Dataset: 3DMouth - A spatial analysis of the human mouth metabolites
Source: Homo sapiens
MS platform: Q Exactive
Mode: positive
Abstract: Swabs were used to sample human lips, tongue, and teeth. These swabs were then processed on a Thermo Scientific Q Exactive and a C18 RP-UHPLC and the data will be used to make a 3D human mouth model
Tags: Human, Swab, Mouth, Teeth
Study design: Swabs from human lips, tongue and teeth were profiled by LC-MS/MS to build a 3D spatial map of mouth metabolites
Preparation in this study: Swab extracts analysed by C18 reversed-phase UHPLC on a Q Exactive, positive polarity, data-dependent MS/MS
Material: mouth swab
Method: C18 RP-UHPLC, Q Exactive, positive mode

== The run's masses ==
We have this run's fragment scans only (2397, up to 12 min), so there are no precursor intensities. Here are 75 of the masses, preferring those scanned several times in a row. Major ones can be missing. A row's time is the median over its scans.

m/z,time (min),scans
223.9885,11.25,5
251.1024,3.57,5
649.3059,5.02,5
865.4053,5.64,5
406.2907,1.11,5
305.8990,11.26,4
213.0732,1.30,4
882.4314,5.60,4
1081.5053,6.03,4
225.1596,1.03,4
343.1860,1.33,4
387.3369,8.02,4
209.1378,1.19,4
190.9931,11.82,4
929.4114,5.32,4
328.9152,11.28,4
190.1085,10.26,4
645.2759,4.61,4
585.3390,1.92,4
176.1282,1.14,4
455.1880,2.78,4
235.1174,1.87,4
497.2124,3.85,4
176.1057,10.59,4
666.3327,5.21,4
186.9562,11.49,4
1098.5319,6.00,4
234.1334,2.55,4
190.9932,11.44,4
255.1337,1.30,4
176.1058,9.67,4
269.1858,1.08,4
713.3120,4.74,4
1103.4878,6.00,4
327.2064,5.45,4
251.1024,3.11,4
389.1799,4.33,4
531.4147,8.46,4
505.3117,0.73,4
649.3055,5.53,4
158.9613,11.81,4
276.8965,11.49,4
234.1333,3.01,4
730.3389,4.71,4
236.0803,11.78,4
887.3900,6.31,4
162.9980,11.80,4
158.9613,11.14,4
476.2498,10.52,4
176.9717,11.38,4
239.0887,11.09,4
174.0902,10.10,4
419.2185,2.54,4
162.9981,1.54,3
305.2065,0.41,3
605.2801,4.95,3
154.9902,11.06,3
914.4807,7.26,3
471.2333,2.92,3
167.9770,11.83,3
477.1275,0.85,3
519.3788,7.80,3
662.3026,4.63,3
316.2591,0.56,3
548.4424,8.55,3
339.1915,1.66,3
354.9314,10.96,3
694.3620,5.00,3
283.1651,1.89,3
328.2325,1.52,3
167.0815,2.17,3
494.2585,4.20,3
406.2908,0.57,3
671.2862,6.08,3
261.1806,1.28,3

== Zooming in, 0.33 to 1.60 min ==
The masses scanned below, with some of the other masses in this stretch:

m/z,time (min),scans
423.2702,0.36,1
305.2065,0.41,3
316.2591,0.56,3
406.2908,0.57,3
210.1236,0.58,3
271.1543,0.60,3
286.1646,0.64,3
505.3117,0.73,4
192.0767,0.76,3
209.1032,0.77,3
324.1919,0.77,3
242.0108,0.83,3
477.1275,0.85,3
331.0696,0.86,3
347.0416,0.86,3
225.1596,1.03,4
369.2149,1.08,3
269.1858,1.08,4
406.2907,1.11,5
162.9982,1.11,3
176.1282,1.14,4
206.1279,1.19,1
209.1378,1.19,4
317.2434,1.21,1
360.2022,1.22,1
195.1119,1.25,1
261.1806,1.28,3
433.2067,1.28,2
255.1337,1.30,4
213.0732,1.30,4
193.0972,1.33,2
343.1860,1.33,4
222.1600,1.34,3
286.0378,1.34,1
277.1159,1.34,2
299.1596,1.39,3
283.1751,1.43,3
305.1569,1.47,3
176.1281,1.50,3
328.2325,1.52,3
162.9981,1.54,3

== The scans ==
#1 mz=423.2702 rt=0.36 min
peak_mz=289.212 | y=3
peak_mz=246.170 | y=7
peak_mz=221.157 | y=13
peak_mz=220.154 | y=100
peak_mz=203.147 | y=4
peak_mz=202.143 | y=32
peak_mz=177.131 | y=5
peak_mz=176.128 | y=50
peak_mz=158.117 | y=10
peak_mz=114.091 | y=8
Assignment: Formula candidates: C19H39N2O8+, score 0.23.

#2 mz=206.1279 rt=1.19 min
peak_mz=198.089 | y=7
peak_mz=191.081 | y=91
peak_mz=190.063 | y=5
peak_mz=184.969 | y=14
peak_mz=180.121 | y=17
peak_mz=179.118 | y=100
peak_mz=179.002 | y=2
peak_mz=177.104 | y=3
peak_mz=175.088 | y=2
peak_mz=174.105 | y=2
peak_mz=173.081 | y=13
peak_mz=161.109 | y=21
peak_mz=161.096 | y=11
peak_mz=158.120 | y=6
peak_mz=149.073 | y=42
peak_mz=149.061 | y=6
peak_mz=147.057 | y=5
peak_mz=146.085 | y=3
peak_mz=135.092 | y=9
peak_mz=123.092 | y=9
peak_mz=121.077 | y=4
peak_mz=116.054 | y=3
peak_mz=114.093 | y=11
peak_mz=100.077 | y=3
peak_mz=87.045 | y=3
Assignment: Ion formula probably C11H16N3O+. This scan alone may not settle the call. Much of the strong signal is not assigned to this ion.

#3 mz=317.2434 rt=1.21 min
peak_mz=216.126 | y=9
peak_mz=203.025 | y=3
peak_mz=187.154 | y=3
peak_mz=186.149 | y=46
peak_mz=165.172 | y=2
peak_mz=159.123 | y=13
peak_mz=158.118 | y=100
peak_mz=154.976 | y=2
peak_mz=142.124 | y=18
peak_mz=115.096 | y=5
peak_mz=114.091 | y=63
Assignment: Formula candidates: C16H33N2O4+, score 0.26.

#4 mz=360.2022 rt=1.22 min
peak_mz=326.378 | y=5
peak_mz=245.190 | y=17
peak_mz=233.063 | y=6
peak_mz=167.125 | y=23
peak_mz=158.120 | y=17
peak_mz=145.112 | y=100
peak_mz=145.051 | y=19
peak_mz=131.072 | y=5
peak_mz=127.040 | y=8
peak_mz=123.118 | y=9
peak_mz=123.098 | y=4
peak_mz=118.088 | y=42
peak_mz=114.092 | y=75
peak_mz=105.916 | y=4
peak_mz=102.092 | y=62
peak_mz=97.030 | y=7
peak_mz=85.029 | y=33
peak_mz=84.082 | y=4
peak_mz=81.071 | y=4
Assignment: Ion formula probably C17H30NO7+. This scan alone may not settle the call. (p = 0.79).
Peak formulas, by exact mass:
  m/z 84.082 C5H10N+
  m/z 85.029 C4H5O2+
  m/z 97.030 C5H5O2+
  m/z 102.092 C5H12NO+
  m/z 114.092 C6H12NO+
  m/z 118.088 C5H12NO2+
  m/z 123.118 C9H15+
  m/z 127.040 C6H7O3+
  m/z 131.072 C6H11O3+
  m/z 145.051 C6H9O4+

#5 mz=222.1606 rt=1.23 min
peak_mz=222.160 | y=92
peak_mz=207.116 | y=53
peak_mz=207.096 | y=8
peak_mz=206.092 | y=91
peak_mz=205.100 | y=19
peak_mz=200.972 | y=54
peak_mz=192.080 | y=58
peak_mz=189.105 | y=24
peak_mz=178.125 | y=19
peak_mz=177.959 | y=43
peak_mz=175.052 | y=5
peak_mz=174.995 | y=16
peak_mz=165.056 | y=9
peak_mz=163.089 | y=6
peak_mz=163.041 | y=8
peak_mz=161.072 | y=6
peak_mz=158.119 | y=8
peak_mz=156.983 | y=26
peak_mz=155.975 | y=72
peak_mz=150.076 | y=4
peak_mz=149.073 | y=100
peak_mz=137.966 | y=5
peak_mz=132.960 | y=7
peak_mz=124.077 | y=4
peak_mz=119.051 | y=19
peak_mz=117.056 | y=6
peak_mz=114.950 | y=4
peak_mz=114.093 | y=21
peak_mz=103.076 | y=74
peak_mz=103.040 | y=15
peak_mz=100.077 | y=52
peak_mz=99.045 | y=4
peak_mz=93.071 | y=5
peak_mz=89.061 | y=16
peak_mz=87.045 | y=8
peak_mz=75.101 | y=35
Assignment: C12H20N3O+; most likely C12H19N3O as [M+H]+. No structure assigned. Much of the strong signal is not assigned to this ion.

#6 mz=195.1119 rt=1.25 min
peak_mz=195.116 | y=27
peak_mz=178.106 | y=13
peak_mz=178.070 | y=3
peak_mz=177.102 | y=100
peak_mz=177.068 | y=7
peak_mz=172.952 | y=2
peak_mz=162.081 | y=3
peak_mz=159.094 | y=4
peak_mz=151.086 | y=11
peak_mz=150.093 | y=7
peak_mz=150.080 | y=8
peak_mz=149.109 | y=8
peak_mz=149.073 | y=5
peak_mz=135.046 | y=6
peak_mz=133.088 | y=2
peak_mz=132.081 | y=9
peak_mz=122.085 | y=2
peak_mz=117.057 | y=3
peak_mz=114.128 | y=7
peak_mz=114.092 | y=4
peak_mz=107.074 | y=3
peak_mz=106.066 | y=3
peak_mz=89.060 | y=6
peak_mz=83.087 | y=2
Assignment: Ion formula probably C10H15N2O2+. This ion alone may not settle the call. (p = 0.87).
Peak formulas, by exact mass:
  m/z 132.081 C9H10N+ loss of CH5NO2
  m/z 135.046 C8H7O2+ loss of C2H8N2
  m/z 151.086 C8H11N2O+ loss of C2H4O
  m/z 177.102 C10H13N2O+ loss of H2O

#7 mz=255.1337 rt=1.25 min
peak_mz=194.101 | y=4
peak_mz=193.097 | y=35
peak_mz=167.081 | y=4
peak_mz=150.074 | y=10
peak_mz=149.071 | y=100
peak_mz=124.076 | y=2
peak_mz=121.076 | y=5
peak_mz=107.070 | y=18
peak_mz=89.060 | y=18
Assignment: [M+H]+ of C12H18N2O4; a weak lead is Cc1ccc(NC(=O)OCCOCCO)cc1N or something close to it. (p = 0.51). Class: Benzene and substituted derivatives.
Chance of each structure for C12H18N2O4 [M+H]+:
  Cc1ccc(NC(=O)OCCOCCO)cc1N (0.39)
  Cc1ccc(N)cc1NC(=O)OCCOCCO (0.21)
  Cc1c(N)cccc1NC(=O)OCCOCCO (0.15)
  something else (0.25)
Peak formulas, by exact mass:
  m/z 89.060 C4H9O2+ loss of C8H10N2O2
  m/z 107.070 C4H11O3+ loss of C8H8N2O
  m/z 121.076 C7H9N2+ loss of C5H10O4
  m/z 149.071 C8H9N2O+ loss of C4H10O3
  m/z 167.081 C8H11N2O2+ loss of C4H8O2
  m/z 193.097 C10H13N2O2+ loss of C2H6O2

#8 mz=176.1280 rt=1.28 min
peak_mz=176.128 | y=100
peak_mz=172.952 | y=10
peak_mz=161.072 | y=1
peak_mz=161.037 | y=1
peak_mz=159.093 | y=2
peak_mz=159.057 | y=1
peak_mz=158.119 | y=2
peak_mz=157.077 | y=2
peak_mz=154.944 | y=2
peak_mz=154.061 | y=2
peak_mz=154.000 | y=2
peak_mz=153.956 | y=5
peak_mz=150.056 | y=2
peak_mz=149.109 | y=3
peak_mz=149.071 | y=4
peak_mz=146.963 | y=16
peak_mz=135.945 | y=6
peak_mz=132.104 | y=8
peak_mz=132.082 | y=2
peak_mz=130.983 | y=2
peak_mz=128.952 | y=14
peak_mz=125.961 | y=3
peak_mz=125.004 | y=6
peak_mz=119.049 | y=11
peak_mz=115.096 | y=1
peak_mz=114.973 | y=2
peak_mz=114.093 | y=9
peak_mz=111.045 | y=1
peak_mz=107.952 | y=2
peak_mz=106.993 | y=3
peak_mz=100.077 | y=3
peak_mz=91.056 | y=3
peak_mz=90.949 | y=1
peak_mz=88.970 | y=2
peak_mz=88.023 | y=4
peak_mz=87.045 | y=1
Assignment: Ion formula probably C8H18NO3+. This spectrum alone may not be enough to confirm it.

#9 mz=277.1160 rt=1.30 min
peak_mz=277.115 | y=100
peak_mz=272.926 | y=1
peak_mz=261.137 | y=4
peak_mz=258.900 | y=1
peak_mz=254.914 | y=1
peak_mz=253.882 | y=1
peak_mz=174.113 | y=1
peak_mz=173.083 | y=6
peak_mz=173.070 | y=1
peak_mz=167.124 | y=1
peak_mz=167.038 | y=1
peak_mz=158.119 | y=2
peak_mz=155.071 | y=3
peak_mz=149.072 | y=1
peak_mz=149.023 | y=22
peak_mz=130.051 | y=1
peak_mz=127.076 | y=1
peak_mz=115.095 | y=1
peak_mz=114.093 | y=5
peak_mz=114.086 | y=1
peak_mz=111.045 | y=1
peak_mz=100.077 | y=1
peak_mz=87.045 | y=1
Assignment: Elutes with scan 7, and the two masses fit one molecule, C12H18N2O4, as [M+H]+ there and [M+Na]+ here. [M+Na]+ of C12H18N2O4; a weak lead is Cc1ccc(NC(=O)OCCOCCO)cc1N or something close to it. (p = 0.50). Class: Benzene and substituted derivatives. This ion alone may not settle the call.
Peak formulas, by exact mass:
  m/z 87.045 C4H7O2+ loss of C8H11N2NaO2
  m/z 111.045 C6H7O2+ loss of C6H11N2NaO2
  m/z 114.093 C6H12NO+ loss of C6H6NNaO3
  m/z 127.076 C7H11O2+ loss of C5H7N2NaO2
  m/z 130.051 C5H8NO3+ loss of C7H10NNaO
  m/z 149.023 C8H5O3+
  m/z 149.072 C8H9N2O+ loss of C4H9NaO3
  m/z 174.113 C8H16NO3+ loss of C4H2NNaO
  m/z 277.115 C12H18N2NaO4+ (precursor)

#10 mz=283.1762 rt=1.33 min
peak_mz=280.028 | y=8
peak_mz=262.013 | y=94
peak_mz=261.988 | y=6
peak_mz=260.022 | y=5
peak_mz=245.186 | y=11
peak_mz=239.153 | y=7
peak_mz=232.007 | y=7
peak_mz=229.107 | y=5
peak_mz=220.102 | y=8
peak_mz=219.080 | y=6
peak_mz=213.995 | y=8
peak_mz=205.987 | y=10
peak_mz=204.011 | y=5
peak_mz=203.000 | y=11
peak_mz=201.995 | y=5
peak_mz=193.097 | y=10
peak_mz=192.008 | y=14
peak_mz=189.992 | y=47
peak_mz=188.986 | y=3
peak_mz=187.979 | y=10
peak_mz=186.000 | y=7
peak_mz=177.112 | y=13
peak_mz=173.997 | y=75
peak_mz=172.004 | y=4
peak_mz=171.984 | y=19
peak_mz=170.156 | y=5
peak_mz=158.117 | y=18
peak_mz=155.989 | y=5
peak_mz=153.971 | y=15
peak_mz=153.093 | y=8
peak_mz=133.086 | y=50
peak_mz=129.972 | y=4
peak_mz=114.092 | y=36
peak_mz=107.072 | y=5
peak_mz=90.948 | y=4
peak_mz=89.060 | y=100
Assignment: Composition C12H27O7+; not identified further. This scan alone may not settle the call. Much of the strong signal is not assigned to this ion.

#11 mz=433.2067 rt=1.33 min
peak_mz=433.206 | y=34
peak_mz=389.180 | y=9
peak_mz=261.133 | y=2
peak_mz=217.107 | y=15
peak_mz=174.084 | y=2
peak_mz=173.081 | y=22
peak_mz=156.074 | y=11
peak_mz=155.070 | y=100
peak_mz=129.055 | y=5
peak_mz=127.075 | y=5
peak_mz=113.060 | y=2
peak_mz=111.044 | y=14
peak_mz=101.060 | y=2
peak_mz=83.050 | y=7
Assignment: [M+H]+ of C20H32O10; best candidate, uncertain: 1,4,7,14,17,20-hexaoxacyclohexacosane-8,13,21,26-tetrone, O=C1CCCCC(=O)OCCOCCOC(=O)CCCCC(=O)OCCOCCO1. (p = 0.67). Class: Carboxylic acids and derivatives.
Chance of each structure for C20H32O10 [M+H]+:
  1,4,7,14,17,20-hexaoxacyclohexacosane-8,13,21,26-tetrone, O=C1CCCCC(=O)OCCOCCOC(=O)CCCCC(=O)OCCOCCO1 (0.67)
  something else (0.33)
Peak formulas, by exact mass:
  m/z 83.050 C5H7O+
  m/z 111.044 C6H7O2+
  m/z 127.075 C7H11O2+
  m/z 129.055 C6H9O3+
  m/z 173.081 C8H13O4+
  m/z 217.107 C10H17O5+
  m/z 389.180 C18H29O9+ loss of C2H4O
  m/z 433.206 C20H33O10+ (precursor)

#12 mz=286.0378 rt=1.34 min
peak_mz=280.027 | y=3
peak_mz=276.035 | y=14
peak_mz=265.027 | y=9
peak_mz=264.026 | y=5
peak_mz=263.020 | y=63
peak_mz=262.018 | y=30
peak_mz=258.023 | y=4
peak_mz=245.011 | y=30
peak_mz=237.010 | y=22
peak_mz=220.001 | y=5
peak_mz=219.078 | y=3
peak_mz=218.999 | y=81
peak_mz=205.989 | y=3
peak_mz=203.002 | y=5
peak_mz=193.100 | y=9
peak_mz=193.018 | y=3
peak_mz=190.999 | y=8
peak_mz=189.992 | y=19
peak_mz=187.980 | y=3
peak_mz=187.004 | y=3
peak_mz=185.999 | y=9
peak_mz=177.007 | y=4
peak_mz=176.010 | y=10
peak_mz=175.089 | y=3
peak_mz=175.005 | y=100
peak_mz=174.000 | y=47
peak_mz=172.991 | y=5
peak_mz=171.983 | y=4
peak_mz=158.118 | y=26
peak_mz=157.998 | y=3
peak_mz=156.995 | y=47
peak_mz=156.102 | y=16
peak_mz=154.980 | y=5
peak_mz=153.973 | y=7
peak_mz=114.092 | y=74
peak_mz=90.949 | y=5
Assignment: Reads as metal adduct ion. (p = 0.54)

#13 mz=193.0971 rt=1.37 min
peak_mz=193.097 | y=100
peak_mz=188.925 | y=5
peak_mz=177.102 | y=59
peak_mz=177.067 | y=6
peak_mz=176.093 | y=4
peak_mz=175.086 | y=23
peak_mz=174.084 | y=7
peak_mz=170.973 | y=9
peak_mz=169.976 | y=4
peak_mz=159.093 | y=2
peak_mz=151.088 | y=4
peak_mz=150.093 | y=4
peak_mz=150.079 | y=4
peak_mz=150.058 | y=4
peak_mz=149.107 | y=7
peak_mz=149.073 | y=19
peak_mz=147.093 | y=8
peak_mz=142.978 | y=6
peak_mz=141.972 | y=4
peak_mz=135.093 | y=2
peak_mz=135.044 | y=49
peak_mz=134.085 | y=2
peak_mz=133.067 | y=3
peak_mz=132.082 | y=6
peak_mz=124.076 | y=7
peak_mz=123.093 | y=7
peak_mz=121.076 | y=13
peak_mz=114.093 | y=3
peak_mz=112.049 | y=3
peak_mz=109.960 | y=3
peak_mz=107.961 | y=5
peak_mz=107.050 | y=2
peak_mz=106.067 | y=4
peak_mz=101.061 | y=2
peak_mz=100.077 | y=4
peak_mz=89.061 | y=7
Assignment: Composition C10H13N2O2+; not identified further. (p = 0.97).
Peak formulas, by exact mass:
  m/z 100.077 C5H10NO+ loss of C5H3NO
  m/z 106.067 C7H8N+ loss of C3H5NO2
  m/z 121.076 C7H9N2+ loss of C3H4O2
  m/z 123.093 C7H11N2+ loss of C3H2O2
  m/z 124.076 C7H10NO+ loss of C3H3NO
  m/z 132.082 C9H10N+ loss of CH3NO2
  m/z 135.044 C8H7O2+ loss of C2H6N2
  m/z 149.107 C9H13N2+ loss of CO2
  m/z 151.088 C8H11N2O+ loss of C2H2O
  m/z 175.086 C10H11N2O+ loss of H2O
  m/z 177.067 C9H9N2O2+ loss of CH4
  m/z 193.097 C10H13N2O2+ (precursor)

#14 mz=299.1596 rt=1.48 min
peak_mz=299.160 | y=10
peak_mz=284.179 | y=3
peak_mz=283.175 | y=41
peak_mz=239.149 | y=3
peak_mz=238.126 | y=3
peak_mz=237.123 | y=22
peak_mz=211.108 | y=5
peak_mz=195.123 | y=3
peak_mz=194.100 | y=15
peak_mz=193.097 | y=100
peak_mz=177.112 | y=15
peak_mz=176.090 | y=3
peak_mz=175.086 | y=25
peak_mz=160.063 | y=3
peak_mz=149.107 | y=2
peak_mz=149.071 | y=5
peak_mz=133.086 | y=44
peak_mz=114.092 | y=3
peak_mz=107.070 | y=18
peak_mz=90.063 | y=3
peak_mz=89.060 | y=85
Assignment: Low-mass fragments fit 107.070 C4H11O3+, 89.060 C4H9O2+. Formula candidates: C14H23N2O5+, score 0.23.

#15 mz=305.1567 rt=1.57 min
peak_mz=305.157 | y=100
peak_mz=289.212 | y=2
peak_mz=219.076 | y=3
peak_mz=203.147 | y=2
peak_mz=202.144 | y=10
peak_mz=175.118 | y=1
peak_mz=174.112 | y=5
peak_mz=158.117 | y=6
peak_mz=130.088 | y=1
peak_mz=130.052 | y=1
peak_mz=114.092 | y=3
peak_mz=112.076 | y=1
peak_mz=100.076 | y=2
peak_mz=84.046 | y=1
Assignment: Composition C12H26NaO7+; not identified further. This ion alone may not settle the call.

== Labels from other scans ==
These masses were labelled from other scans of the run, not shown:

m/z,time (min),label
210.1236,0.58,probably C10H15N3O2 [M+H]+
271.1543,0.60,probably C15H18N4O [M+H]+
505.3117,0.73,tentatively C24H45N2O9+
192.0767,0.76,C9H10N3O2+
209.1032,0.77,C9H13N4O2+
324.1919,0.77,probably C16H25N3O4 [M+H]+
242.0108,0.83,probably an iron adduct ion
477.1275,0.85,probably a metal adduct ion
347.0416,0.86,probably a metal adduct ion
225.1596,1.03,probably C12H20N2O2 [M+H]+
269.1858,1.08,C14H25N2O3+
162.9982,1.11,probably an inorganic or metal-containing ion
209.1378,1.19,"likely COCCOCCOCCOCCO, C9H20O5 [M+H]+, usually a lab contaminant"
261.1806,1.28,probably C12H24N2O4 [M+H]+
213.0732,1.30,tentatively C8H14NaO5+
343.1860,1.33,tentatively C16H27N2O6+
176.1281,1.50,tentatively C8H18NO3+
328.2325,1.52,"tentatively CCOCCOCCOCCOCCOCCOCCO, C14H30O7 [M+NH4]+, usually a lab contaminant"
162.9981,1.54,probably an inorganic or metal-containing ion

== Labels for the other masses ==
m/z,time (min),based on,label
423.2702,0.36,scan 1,not assigned
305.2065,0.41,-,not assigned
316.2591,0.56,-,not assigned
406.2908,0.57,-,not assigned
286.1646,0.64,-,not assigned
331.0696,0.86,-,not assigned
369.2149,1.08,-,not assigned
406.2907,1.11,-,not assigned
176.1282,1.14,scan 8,tentatively C8H18NO3+
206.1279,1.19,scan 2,tentatively C11H16N3O+ (the spectrum may be mixed)
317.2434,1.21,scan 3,not assigned
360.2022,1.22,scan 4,tentatively C17H30NO7+
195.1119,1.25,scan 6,tentatively C10H15N2O2+
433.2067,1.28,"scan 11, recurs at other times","tentatively 1,4,7,14,17,20-hexaoxacyclohexacosane-8,13,21,26-tetrone, C20H32O10 [M+H]+, usually a lab contaminant (perhaps background, or a peak's tail)"
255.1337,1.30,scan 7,"tentatively Cc1ccc(NC(=O)OCCOCCO)cc1N or an isomer, C12H18N2O4 [M+H]+"
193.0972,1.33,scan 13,C10H13N2O2+
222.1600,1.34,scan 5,probably C12H19N3O [M+H]+ (the spectrum may be mixed)
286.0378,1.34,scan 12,probably a metal adduct ion
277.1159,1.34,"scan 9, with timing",probably [M+Na]+ of the molecule that gives 255.1337 (tentatively Cc1ccc(NC(=O)OCCOCCO)cc1N or an isomer)
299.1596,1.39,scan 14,not assigned
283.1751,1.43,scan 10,probably C12H27O7+ (the spectrum may be mixed)
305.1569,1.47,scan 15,probably C12H26NaO7+

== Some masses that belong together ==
- At 1.30 min, 2 masses probably come from one molecule, tentatively Cc1ccc(NC(=O)OCCOCCO)cc1N or an isomer (C12H18N2O4): 255.1337 [M+H]+ and 277.1159 [M+Na]+.